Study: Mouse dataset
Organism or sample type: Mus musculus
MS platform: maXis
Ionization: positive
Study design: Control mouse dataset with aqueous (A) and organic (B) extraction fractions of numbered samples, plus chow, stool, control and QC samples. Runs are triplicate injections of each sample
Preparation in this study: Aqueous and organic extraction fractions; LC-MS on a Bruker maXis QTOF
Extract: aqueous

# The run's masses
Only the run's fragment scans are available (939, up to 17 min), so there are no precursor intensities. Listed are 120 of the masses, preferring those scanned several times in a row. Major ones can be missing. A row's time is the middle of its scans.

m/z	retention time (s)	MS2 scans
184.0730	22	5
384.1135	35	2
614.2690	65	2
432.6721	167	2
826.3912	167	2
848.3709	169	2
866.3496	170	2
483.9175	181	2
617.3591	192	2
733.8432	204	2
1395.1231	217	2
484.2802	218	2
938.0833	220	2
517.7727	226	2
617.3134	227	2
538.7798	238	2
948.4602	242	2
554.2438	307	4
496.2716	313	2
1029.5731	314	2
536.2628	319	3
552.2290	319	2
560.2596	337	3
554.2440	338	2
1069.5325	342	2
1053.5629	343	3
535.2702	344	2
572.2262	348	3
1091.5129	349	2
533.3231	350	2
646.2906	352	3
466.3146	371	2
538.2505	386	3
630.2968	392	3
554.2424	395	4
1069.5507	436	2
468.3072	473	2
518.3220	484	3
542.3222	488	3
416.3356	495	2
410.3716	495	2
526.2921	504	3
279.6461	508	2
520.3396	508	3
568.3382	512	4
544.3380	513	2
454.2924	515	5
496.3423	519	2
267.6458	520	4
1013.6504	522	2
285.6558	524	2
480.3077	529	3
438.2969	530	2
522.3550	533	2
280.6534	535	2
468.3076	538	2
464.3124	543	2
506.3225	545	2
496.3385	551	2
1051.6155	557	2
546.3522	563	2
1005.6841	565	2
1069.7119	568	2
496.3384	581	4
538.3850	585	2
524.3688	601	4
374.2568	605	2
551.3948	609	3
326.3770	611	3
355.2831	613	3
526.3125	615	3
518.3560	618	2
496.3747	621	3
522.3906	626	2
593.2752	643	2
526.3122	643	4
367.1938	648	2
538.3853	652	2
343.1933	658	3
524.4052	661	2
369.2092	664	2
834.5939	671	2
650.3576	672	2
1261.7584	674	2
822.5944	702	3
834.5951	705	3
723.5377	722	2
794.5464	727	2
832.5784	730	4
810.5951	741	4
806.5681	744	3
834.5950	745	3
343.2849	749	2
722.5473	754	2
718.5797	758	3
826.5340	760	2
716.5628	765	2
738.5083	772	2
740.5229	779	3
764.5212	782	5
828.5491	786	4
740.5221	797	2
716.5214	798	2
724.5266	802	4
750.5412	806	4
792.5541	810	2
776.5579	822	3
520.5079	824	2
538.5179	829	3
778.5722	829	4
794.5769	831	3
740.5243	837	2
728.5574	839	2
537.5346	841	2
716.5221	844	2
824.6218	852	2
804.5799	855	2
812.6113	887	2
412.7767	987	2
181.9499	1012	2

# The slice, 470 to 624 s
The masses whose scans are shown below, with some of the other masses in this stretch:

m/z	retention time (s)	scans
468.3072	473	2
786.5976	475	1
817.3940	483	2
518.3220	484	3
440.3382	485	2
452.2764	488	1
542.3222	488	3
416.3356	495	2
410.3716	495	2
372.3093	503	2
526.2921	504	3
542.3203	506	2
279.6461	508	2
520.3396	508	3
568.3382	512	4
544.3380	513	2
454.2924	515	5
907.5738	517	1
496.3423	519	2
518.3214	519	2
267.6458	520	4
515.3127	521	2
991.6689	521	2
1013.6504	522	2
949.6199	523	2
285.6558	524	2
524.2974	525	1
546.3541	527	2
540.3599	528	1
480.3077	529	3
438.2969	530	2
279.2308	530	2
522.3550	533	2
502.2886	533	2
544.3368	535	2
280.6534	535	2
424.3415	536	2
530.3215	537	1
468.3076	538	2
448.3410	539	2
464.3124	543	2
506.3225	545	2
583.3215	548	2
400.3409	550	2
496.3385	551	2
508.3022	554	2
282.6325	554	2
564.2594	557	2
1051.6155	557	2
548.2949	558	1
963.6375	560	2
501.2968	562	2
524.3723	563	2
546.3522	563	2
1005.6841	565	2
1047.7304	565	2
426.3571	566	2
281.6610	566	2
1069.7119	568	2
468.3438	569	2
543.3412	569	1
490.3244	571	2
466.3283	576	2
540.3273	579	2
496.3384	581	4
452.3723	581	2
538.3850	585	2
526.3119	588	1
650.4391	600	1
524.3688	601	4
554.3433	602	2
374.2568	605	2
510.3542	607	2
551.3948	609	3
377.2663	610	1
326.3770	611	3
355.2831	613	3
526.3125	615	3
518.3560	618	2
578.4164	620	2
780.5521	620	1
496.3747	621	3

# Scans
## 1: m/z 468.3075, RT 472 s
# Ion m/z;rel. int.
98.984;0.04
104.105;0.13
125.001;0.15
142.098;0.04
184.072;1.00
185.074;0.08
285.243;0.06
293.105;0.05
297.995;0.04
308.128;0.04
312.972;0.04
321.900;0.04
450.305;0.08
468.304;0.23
Composition C22H47NO7P+; not identified further.
Annotated peaks:
  m/z 98.984 H4O4P+
  m/z 468.304 precursor

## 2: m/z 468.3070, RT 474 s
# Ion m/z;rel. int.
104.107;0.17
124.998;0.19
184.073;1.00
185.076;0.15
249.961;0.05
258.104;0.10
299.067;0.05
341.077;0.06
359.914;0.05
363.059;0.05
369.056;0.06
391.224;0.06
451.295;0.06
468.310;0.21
[M+H]+ of LPC 14:0, C22H46NO7P (rule-based lipid annotation).
Annotated peaks:
  m/z 104.107 C5H14NO+
  m/z 124.998 C2H6O4P+
  m/z 391.224 C19H36O6P+
  m/z 468.310 precursor

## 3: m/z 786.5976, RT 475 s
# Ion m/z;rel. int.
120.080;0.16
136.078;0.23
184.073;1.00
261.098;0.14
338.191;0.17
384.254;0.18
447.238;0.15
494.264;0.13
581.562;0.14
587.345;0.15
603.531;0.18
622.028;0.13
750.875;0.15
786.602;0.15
Level 3: PC 36:2 | C44H84NO8P | [M+H]+.
Annotated peaks:
  m/z 120.080 C8H10N+
  m/z 581.562 C41H73O+
  m/z 603.531 C39H71O4+
  m/z 786.602 precursor

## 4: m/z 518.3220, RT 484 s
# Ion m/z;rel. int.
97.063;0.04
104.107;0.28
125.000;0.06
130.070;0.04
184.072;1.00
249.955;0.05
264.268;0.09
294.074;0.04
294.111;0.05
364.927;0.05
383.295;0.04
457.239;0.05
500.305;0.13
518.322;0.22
Fragments are those of a lysophosphatidylcholine. Mass fits LPC 18:3, C26H48NO7P, as [M+H]+.
Annotated peaks:
  m/z 97.063 C6H9O+
  m/z 104.107 C5H14NO+
  m/z 125.000 C2H6O4P+
  m/z 264.268 C18H34N+
  m/z 294.074 C10H17NO7P+
  m/z 294.111 C11H21NO6P+
  m/z 518.322 precursor

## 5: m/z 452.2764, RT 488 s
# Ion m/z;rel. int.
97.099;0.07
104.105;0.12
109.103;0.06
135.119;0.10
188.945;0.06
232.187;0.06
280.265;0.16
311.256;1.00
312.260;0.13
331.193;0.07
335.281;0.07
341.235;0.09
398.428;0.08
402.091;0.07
Level 3: LPE 16:1 | C21H42NO7P | [M+H]+.
Annotated peaks:
  m/z 97.099 C7H13+
  m/z 311.256 C19H35O3+

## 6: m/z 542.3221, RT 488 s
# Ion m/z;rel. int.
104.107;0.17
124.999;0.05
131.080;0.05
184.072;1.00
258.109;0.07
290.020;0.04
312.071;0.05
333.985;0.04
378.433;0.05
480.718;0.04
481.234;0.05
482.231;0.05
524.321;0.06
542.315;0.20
Fragments are those of a lysophosphatidylcholine. Mass fits LPC 20:5, C28H48NO7P, as [M+H]+.
Annotated peaks:
  m/z 104.107 C5H14NO+
  m/z 124.999 C2H6O4P+

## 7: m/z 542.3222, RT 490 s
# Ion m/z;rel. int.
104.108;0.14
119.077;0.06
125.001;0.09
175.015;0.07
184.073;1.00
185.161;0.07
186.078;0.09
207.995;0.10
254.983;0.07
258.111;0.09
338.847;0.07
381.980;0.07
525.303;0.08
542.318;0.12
Lipid: LPC 20:5 (C28H48NO7P, [M+H]+). The chain is known only by its carbons and double bonds.
Annotated peaks:
  m/z 104.108 C5H14NO+
  m/z 175.015 C6H8O4P+
  m/z 542.318 precursor

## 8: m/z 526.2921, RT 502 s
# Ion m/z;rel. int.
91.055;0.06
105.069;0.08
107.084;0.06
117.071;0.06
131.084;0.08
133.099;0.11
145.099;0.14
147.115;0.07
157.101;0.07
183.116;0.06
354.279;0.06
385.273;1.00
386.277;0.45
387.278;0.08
Lipid: LPE 22:6 (C27H44NO7P, [M+H]+).
Annotated peaks:
  m/z 91.055 C7H7+
  m/z 105.069 C8H9+
  m/z 107.084 C8H11+
  m/z 131.084 C10H11+
  m/z 147.115 C11H15+
  m/z 157.101 C12H13+
  m/z 183.116 C14H15+
  m/z 354.279 C24H36NO+
  m/z 385.273 C25H37O3+

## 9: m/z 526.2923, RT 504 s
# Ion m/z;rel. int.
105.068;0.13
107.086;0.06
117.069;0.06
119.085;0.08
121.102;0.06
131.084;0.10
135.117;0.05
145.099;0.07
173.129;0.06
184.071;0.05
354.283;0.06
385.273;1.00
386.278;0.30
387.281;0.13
Composition C27H45NO7P+; not identified further.
Annotated peaks:
  m/z 105.068 C8H9+
  m/z 107.086 C8H11+
  m/z 117.069 C9H9+
  m/z 119.085 C9H11+
  m/z 121.102 C9H13+
  m/z 131.084 C10H11+
  m/z 135.117 C10H15+
  m/z 145.099 C11H13+
  m/z 385.273 C25H37O3+

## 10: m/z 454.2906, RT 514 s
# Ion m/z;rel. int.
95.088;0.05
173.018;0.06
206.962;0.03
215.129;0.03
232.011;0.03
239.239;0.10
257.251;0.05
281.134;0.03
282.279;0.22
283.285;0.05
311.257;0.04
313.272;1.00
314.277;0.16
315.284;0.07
Lipid: LPE 16:0 (C21H44NO7P, [M+H]+). The spectrum gives chain length, not branching or attachment site.
Annotated peaks:
  m/z 282.279 C18H36NO+
  m/z 313.272 C19H37O3+

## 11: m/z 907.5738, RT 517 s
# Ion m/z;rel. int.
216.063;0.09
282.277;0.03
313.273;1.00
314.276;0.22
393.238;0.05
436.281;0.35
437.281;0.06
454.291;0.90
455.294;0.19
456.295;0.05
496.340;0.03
Elutes with scan 10, and together they fit one molecule, C21H44NO7P, as [M+H]+ there and [2M+H]+ here. The ion is then C42H89N2O14P2+.

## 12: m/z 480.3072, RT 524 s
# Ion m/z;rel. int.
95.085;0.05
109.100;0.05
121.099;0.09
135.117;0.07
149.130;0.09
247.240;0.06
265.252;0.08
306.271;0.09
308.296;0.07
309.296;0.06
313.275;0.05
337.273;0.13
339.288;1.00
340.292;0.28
lysophosphatidylethanolamine; LPE 18:1; C23H46NO7P; [M+H]+. Double-bond position and branching are not determined.
Annotated peaks:
  m/z 95.085 C7H11+
  m/z 109.100 C8H13+
  m/z 135.117 C10H15+
  m/z 247.240 C18H31+
  m/z 265.252 C18H33O+
  m/z 308.296 C20H38NO+
  m/z 337.273 C21H37O3+
  m/z 339.288 C21H39O3+

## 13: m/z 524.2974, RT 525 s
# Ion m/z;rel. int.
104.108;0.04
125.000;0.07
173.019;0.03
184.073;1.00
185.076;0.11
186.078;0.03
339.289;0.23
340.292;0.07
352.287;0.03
[M+H]+ of LPS 18:1, C24H46NO9P.
Annotated peaks:
  m/z 125.000 C2H6O4P+
  m/z 339.289 C21H39O3+

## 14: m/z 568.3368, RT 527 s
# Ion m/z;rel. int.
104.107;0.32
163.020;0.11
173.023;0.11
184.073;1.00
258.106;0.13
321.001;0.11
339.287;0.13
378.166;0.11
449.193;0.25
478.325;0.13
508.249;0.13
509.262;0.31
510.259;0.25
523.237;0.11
Composition C28H52NNaO7P+; not identified further. This ion alone may not settle the call.
Annotated peaks:
  m/z 104.107 C5H14NO+
  m/z 509.262 C25H43NaO7P+
  m/z 510.259 C24H42NNaO7P+

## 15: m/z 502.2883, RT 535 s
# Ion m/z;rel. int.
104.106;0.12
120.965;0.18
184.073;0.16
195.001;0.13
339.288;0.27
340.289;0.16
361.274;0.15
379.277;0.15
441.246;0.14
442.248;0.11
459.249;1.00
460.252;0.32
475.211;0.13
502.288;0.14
Appears at about the same time as scan 12, and together they fit one molecule, C23H46NO7P, as [M+H]+ there and [M+Na]+ here. The ion is then C23H46NNaO7P+.
Annotated peaks:
  m/z 104.106 C5H14NO+
  m/z 195.001 C3H9NaO6P+
  m/z 379.277 C21H40NaO4+
  m/z 459.249 C21H41NaO7P+
  m/z 502.288 precursor

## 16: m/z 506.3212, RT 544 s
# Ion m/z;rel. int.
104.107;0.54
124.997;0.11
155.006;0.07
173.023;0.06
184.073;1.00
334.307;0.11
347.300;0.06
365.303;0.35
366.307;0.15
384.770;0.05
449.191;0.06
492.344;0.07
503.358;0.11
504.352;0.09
Tentative composition C25H49NO7P+. Class: Glycerophospholipids.
Annotated peaks:
  m/z 104.107 C5H14NO+
  m/z 334.307 C22H40NO+
  m/z 365.303 C23H41O3+

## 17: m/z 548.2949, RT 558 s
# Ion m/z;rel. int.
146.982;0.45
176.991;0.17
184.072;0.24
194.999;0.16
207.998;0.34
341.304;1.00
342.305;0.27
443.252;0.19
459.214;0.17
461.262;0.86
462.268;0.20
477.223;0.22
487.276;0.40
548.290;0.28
A weak lead: LPS 18:0, C24H48NO9P, [M+Na]+.
Annotated peaks:
  m/z 146.982 C2H5NaO4P+
  m/z 176.991 C3H7NaO5P+
  m/z 341.304 C21H41O3+
  m/z 487.276 C23H45NaO7P+
  m/z 548.290 precursor

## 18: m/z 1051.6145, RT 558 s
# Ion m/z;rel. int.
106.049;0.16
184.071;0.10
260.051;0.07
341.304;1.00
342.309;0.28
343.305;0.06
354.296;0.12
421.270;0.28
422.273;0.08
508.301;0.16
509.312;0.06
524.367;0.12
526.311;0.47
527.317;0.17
Elutes with scan 17, and the two masses fit one molecule, C24H48NO9P, as [M+Na]+ there and [2M+H]+ here. The ion is then C48H97N2O18P2+.
Annotated peaks:
  m/z 106.049 C3H8NO3+
  m/z 260.051 C6H15NO8P+
  m/z 354.296 C21H40NO3+

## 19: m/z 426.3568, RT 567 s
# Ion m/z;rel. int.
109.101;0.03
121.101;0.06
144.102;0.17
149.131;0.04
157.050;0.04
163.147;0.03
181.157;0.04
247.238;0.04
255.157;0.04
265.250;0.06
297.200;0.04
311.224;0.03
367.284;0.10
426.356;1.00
Composition C25H48NO4+; not identified further.
Annotated peaks:
  m/z 109.101 C8H13+
  m/z 121.101 C9H13+
  m/z 144.102 C7H14NO2+
  m/z 149.131 C11H17+
  m/z 157.050 C7H9O4+
  m/z 163.147 C12H19+
  m/z 181.157 C12H21O+
  m/z 255.157 C14H23O4+
  m/z 265.250 C18H33O+
  m/z 367.284 C22H39O4+
  m/z 426.356 precursor

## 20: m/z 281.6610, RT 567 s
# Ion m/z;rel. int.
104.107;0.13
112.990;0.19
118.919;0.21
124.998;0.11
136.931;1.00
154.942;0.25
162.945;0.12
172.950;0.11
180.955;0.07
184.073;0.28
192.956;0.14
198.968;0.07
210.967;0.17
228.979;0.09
Likely inorganic or metal-containing ion.

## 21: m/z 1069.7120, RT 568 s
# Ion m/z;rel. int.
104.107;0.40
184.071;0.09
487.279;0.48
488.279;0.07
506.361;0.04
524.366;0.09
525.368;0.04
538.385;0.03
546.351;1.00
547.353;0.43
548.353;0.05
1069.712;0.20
Composition C52H108N2NaO14P2+; not identified further. Some main peaks are unassigned, so the spectrum may be mixed.

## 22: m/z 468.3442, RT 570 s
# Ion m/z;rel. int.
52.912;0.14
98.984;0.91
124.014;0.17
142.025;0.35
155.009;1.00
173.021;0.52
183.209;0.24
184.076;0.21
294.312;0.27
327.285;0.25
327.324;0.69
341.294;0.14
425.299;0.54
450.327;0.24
Tentative composition C23H51NO6P+.
Annotated peaks:
  m/z 98.984 H4O4P+
  m/z 124.014 C2H7NO3P+
  m/z 142.025 C2H9NO4P+
  m/z 155.009 C3H8O5P+
  m/z 183.209 C13H27+
  m/z 294.312 C20H40N+
  m/z 327.285 C20H39O3+
  m/z 327.324 C21H43O2+
  m/z 425.299 C21H46O6P+

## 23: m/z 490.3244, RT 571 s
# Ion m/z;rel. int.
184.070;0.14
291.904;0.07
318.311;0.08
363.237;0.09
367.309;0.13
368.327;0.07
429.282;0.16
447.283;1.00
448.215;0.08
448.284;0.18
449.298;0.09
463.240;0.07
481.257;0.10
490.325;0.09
A weak lead: LPE O-18:0, C23H50NO6P, [M+Na]+. This scan alone may not settle the call.
Annotated peaks:
  m/z 318.311 C20H41NNa+
  m/z 447.283 C21H45NaO6P+
  m/z 490.325 precursor

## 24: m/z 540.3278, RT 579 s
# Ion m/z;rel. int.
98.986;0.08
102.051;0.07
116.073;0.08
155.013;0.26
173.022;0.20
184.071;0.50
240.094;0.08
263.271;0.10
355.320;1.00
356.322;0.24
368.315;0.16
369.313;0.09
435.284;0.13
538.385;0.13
Probably LPS 19:0, C25H50NO9P, as [M+H]+.
Annotated peaks:
  m/z 263.271 C19H35+
  m/z 355.320 C22H43O3+
  m/z 368.315 C22H42NO3+
  m/z 435.284 C22H44O6P+

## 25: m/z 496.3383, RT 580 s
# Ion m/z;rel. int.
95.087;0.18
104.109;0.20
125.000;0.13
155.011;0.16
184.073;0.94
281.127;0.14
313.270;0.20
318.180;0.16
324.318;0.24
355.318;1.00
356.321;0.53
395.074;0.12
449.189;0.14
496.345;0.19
Tentative composition C24H51NO7P+.

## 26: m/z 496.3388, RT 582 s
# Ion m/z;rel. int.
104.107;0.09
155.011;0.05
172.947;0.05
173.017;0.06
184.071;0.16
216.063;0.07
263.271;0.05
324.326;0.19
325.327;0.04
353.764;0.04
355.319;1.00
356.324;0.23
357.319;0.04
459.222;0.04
Tentative composition C24H51NO7P+.
Annotated peaks:
  m/z 104.107 C5H14NO+
  m/z 263.271 C19H35+
  m/z 324.326 C21H42NO+
  m/z 355.319 C22H43O3+

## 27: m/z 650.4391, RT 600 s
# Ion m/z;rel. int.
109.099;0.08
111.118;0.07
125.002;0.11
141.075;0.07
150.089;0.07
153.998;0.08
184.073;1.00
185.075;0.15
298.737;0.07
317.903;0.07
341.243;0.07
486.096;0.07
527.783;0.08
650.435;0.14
Likely formula C33H64NO9P ([M+H]+, ion C33H65NO9P+).

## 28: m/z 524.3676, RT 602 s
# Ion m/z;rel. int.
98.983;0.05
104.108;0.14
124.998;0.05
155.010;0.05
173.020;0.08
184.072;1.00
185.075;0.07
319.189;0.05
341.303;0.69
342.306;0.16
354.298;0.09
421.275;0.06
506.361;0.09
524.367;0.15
Composition C26H55NO7P+; not identified further.
Annotated peaks:
  m/z 98.983 H4O4P+
  m/z 155.010 C3H8O5P+
  m/z 173.020 C3H10O6P+
  m/z 341.303 C21H41O3+
  m/z 354.298 C21H40NO3+
  m/z 506.361 C26H53NO6P+
  m/z 524.367 precursor

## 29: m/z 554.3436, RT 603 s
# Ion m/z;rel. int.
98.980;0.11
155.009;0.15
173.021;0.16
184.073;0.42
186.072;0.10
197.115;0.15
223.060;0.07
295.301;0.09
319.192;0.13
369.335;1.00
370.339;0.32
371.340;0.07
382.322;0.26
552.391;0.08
Probably LPS 20:0, C26H52NO9P, as [M+H]+.
Annotated peaks:
  m/z 155.009 C3H8O5P+
  m/z 173.021 C3H10O6P+
  m/z 197.115 C11H17O3+
  m/z 223.060 C11H11O5+
  m/z 369.335 C23H45O3+

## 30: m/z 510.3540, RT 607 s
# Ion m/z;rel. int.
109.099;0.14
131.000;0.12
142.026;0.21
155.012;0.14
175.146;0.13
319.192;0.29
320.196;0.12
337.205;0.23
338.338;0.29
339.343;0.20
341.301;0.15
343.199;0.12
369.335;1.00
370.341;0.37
Tentative composition C25H53NO7P+. Class: Glycerophospholipids.
Annotated peaks:
  m/z 142.026 C2H9NO4P+
  m/z 175.146 C13H19+
  m/z 338.338 C22H44NO+
  m/z 341.301 C21H41O3+
  m/z 369.335 C23H45O3+

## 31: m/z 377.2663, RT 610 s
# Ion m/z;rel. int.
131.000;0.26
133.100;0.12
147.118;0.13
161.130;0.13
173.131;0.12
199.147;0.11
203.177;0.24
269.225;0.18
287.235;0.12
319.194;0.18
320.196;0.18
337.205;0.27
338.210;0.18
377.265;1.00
Tentative composition C21H38NaO4+. This ion alone may not settle the call.
Annotated peaks:
  m/z 133.100 C10H13+
  m/z 199.147 C15H19+
  m/z 269.225 C20H29+
  m/z 377.265 precursor

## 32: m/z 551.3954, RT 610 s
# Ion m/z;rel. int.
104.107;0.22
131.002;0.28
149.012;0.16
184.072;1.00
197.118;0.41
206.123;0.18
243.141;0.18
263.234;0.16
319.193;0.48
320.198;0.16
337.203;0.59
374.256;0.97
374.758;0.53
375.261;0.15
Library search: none. No formula scored well. By mass alone: 104.107 C5H14NO+. Often a marker: 104.107 (choline); isomers are possible.

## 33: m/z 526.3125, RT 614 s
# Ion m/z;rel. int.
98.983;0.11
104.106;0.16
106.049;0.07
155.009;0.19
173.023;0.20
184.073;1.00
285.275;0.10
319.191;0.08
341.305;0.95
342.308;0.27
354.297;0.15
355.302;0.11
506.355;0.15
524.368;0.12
A weak lead: LPS 18:0, C24H48NO9P, [M+H]+.
Annotated peaks:
  m/z 98.983 H4O4P+
  m/z 104.106 C5H14NO+
  m/z 106.049 C3H8NO3+
  m/z 155.009 C3H8O5P+
  m/z 341.305 C21H41O3+
  m/z 354.297 C21H40NO3+

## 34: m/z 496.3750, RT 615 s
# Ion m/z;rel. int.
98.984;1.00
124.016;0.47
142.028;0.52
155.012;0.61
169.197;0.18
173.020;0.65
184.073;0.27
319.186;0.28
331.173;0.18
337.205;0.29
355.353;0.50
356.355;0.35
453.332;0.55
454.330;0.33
Tentative composition C25H55NO6P+.
Annotated peaks:
  m/z 98.984 H4O4P+
  m/z 173.020 C3H10O6P+
  m/z 355.353 C23H47O2+
  m/z 453.332 C23H50O6P+
  m/z 454.330 C22H49NO6P+

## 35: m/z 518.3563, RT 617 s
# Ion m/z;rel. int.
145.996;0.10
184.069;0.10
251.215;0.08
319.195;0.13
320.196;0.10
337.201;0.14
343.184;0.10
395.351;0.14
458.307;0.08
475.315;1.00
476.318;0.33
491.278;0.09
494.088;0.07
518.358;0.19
Tentative composition C25H54NNaO6P+. This ion alone may not settle the call.
Annotated peaks:
  m/z 145.996 C2H6NNaO3P+
  m/z 395.351 C23H48NaO3+
  m/z 475.315 C23H49NaO6P+
  m/z 518.358 precursor

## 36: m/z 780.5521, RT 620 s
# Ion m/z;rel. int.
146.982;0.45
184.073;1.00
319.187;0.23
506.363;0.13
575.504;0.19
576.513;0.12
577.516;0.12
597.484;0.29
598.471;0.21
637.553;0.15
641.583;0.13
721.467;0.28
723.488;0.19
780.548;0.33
Likely formula C44H78NO8P ([M+H]+, ion C44H79NO8P+).
Annotated peaks:
  m/z 319.187 C19H27O4+
  m/z 577.516 C37H69O4+
  m/z 637.553 C43H73O3+
  m/z 641.583 C43H77O3+
  m/z 723.488 C41H72O8P+
  m/z 780.548 precursor

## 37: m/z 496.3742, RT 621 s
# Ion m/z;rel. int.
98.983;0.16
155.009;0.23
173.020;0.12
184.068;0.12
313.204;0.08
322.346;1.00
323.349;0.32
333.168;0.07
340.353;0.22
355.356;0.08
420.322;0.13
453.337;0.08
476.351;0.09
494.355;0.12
Composition C25H55NO6P+; not identified further. Class: Glycerophospholipids.
Annotated peaks:
  m/z 98.983 H4O4P+
  m/z 155.009 C3H8O5P+
  m/z 173.020 C3H10O6P+
  m/z 322.346 C22H44N+
  m/z 340.353 C22H46NO+
  m/z 355.356 C23H47O2+
  m/z 420.322 C22H47NO4P+

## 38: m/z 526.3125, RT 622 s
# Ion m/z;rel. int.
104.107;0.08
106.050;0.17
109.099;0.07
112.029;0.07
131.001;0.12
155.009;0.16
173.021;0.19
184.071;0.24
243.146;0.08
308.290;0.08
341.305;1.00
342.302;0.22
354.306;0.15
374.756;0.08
Probably LPS 18:0, C24H48NO9P, as [M+H]+.
Annotated peaks:
  m/z 104.107 C5H14NO+
  m/z 106.050 C3H8NO3+
  m/z 155.009 C3H8O5P+
  m/z 341.305 C21H41O3+

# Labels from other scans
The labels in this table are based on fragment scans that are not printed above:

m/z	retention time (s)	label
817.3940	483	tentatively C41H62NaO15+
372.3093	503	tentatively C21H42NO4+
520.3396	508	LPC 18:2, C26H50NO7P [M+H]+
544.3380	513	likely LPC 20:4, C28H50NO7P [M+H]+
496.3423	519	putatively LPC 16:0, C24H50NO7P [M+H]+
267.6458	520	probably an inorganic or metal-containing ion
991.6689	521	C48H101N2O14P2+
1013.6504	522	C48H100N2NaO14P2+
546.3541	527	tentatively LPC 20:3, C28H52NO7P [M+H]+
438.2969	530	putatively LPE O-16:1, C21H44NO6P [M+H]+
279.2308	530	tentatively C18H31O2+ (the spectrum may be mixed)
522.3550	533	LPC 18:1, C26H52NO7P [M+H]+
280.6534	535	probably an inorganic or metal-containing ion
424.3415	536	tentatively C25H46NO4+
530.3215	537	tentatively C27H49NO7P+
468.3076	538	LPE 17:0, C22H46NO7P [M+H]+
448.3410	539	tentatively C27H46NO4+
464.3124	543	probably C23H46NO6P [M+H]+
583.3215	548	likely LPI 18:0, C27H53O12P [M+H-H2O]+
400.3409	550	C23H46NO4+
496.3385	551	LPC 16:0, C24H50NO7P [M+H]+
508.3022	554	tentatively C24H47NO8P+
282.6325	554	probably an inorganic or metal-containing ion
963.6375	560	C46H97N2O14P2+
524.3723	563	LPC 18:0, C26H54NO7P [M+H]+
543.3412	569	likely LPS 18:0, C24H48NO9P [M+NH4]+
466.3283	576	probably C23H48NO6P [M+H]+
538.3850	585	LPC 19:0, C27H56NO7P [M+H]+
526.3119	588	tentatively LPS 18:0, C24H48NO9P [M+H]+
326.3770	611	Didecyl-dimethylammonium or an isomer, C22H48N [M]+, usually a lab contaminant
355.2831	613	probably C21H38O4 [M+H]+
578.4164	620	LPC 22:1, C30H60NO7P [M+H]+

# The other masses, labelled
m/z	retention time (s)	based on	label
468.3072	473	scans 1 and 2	LPC 14:0, C22H46NO7P [M+H]+
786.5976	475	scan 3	PC 36:2, C44H84NO8P [M+H]+
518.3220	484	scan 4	LPC 18:3, C26H48NO7P [M+H]+
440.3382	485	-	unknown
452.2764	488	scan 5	LPE 16:1, C21H42NO7P [M+H]+
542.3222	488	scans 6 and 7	LPC 20:5, C28H48NO7P [M+H]+
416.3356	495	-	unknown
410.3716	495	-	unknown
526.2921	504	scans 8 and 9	LPE 22:6, C27H44NO7P [M+H]+
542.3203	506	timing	probably [M+Na]+ of the molecule that gives 520.3396 (LPC 18:2)
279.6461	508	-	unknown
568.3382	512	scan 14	probably C28H52NNaO7P+
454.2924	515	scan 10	LPE 16:0, C21H44NO7P [M+H]+
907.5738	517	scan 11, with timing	probably [2M+H]+ of the molecule that gives 454.2924 (LPE 16:0)
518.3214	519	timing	probably [M+Na]+ of the molecule that gives 496.3423 (putatively LPC 16:0)
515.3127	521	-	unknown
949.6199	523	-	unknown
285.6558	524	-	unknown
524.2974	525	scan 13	LPS 18:1, C24H46NO9P [M+H]+
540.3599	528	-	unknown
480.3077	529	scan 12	LPE 18:1, C23H46NO7P [M+H]+
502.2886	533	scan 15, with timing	probably [M+Na]+ of the molecule that gives 480.3077 (LPE 18:1)
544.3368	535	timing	probably [M+Na]+ of the molecule that gives 522.3550 (LPC 18:1)
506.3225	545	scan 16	tentatively C25H49NO7P+
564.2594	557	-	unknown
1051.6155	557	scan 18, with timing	probably [2M+H]+ of the molecule that gives 548.2949 (tentatively LPS 18:0)
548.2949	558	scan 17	tentatively LPS 18:0, C24H48NO9P [M+Na]+
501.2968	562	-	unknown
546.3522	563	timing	probably [M+Na]+ of the molecule that gives 524.3723 (LPC 18:0)
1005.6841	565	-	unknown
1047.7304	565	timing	probably [2M+H]+ of the molecule that gives 524.3723 (LPC 18:0)
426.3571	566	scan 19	C25H48NO4+
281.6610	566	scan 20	probably an inorganic or metal-containing ion
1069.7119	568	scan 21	probably C52H108N2NaO14P2+ (the spectrum may be mixed)
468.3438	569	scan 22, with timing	probably [M+H]+ of the molecule that gives 490.3244 (tentatively LPE O-18:0)
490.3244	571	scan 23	tentatively LPE O-18:0, C23H50NO6P [M+Na]+
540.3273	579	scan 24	likely LPS 19:0, C25H50NO9P [M+H]+
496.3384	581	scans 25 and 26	tentatively C24H51NO7P+
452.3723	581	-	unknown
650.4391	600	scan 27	probably C33H64NO9P [M+H]+
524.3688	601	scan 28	C26H55NO7P+
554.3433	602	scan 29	likely LPS 20:0, C26H52NO9P [M+H]+
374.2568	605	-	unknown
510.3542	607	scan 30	tentatively C25H53NO7P+
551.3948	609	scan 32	unknown
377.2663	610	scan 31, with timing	probably [M+Na]+ of the molecule that gives 355.2831 (C21H38O4)
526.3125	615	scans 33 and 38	likely LPS 18:0, C24H48NO9P [M+H]+
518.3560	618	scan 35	tentatively C25H54NNaO6P+
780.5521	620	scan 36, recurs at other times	probably C44H78NO8P [M+H]+ (perhaps background, or a peak's tail)
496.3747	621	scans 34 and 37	tentatively C25H55NO6P+

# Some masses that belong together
- At 508 s, 2 masses probably come from one molecule, LPC 18:2 (C26H50NO7P): 520.3396 [M+H]+ and 542.3203 [M+Na]+.
- At 515 s, 2 masses probably come from one molecule, LPE 16:0 (C21H44NO7P): 454.2924 [M+H]+ and 907.5738 [2M+H]+.
- At 519 s, 2 masses probably come from one molecule, putatively LPC 16:0 (C24H50NO7P): 496.3423 [M+H]+ and 518.3214 [M+Na]+.
- At 529 s, 2 masses probably come from one molecule, LPE 18:1 (C23H46NO7P): 480.3077 [M+H]+ and 502.2886 [M+Na]+.
- At 533 s, 2 masses probably come from one molecule, LPC 18:1 (C26H52NO7P): 522.3550 [M+H]+ and 544.3368 [M+Na]+.
- At 558 s, 2 masses probably come from one molecule, tentatively LPS 18:0 (C24H48NO9P): 548.2949 [M+Na]+ and 1051.6155 [2M+H]+.
- At 563 s, 3 masses probably come from one molecule, LPC 18:0 (C26H54NO7P): 524.3723 [M+H]+, 546.3522 [M+Na]+ and 1047.7304 [2M+H]+.
- At 571 s, 2 masses probably come from one molecule, tentatively LPE O-18:0 (C23H50NO6P): 490.3244 [M+Na]+ and 468.3438 [M+H]+.
- At 613 s, 2 masses probably come from one molecule, C21H38O4: 355.2831 [M+H]+ and 377.2663 [M+Na]+.